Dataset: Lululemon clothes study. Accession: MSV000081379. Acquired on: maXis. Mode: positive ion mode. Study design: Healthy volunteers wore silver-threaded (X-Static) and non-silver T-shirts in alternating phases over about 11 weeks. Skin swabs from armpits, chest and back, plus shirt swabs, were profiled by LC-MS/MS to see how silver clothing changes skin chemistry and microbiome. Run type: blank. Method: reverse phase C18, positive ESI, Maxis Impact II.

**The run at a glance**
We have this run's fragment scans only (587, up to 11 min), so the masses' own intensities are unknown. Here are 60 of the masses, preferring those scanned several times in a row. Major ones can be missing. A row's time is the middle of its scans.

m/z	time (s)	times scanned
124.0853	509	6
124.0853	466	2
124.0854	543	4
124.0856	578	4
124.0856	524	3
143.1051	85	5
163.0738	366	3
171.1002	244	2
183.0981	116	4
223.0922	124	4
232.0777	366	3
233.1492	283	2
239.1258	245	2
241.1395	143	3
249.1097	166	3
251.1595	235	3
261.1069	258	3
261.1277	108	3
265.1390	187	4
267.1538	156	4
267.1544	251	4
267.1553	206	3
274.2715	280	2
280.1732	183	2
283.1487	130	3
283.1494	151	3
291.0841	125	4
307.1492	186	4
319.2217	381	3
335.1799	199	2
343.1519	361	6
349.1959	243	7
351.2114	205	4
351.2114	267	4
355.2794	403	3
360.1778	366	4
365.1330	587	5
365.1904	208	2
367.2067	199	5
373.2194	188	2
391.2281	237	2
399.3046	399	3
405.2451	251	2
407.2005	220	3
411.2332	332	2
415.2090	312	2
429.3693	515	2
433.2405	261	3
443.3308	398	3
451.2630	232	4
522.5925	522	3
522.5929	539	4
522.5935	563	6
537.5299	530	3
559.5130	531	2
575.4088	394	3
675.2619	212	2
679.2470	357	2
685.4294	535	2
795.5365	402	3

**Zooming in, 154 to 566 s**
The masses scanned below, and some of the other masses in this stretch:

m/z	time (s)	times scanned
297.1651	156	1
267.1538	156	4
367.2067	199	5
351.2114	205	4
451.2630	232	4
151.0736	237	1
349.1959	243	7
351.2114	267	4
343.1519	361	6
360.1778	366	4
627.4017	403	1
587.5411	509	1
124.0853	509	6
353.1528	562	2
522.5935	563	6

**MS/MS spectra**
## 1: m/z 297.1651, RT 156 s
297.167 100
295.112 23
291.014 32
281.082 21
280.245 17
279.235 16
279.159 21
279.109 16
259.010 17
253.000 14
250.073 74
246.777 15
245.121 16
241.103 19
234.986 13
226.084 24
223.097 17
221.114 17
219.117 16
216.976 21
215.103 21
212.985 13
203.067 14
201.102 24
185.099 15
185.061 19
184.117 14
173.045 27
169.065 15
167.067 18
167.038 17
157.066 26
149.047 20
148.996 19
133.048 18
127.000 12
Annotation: Neutral losses: C4H8 to 241.103, C6H6 to 219.117. No formula scored well. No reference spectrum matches.

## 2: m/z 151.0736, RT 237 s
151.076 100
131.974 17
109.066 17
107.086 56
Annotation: Likely formula C9H10O2 ([M+H]+, ion C9H11O2+). This scan alone may not settle the call.
Peak formulas, by exact mass:
  107.086 C8H11+ loss of CO2
  109.066 C7H9O+ loss of C2H2O
  151.076 C9H11O2+ precursor
Possible structures for C9H10O2 [M+H]+ (probability):
  Hydrocinnamic acid, O=C(O)CCc1ccccc1 0.36
  3-oxatricyclo[5.3.0.02,6]dec-4-en-8-one, O=C1CCC2C3OC=CC3C12 0.03
  something else 0.61

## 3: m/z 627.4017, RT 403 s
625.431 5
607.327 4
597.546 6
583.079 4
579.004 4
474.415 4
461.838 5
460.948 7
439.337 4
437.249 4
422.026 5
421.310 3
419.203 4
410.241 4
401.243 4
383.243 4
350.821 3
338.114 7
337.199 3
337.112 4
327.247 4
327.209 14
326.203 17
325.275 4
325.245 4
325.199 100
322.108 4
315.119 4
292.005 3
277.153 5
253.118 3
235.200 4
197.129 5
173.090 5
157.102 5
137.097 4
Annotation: Tentatively dibutyl 2-butoxybutanedioate, CCCCOC(=O)CC(OCCCC)C(=O)OCCCC (C16H30O5, [2M+Na]+). Another ion of the same compound would help confirm this.
Peak formulas, by exact mass:
  157.102 C12H13+
  401.243 C17H37O10+

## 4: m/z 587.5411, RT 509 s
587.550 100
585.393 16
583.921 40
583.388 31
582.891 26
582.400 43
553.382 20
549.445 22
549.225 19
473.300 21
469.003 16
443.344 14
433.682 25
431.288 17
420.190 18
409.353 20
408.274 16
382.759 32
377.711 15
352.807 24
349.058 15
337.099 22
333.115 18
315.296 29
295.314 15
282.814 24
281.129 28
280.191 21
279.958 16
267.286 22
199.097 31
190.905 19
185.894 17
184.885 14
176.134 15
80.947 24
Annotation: Best ion formula, uncertain: C36H72N2NaO2+. Another ion of the same compound would help confirm this. Some main peaks are unassigned, so the spectrum may be mixed.

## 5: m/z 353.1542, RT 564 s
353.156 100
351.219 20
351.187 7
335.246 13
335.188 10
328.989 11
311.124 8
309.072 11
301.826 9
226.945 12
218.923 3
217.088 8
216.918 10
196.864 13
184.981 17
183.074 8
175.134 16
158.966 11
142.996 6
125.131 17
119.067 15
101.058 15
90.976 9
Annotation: By mass alone: 142.996 C5H3O5+, 125.131 C9H17+. No formula scored well. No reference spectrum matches.

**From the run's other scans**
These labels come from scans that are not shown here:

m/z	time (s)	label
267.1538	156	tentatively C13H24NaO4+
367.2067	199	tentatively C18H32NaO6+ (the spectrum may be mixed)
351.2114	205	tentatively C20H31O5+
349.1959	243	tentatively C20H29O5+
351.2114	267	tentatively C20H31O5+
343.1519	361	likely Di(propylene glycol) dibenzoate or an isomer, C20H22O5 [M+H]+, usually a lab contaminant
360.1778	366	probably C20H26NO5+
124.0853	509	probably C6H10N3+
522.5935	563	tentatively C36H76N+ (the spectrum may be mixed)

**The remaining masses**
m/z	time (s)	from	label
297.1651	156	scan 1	unlabelled
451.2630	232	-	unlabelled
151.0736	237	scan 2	probably C9H10O2 [M+H]+
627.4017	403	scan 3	tentatively dibutyl 2-butoxybutanedioate, C16H30O5 [2M+Na]+, usually a lab contaminant
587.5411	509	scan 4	tentatively C36H72N2NaO2+ (the spectrum may be mixed)
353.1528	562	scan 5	unlabelled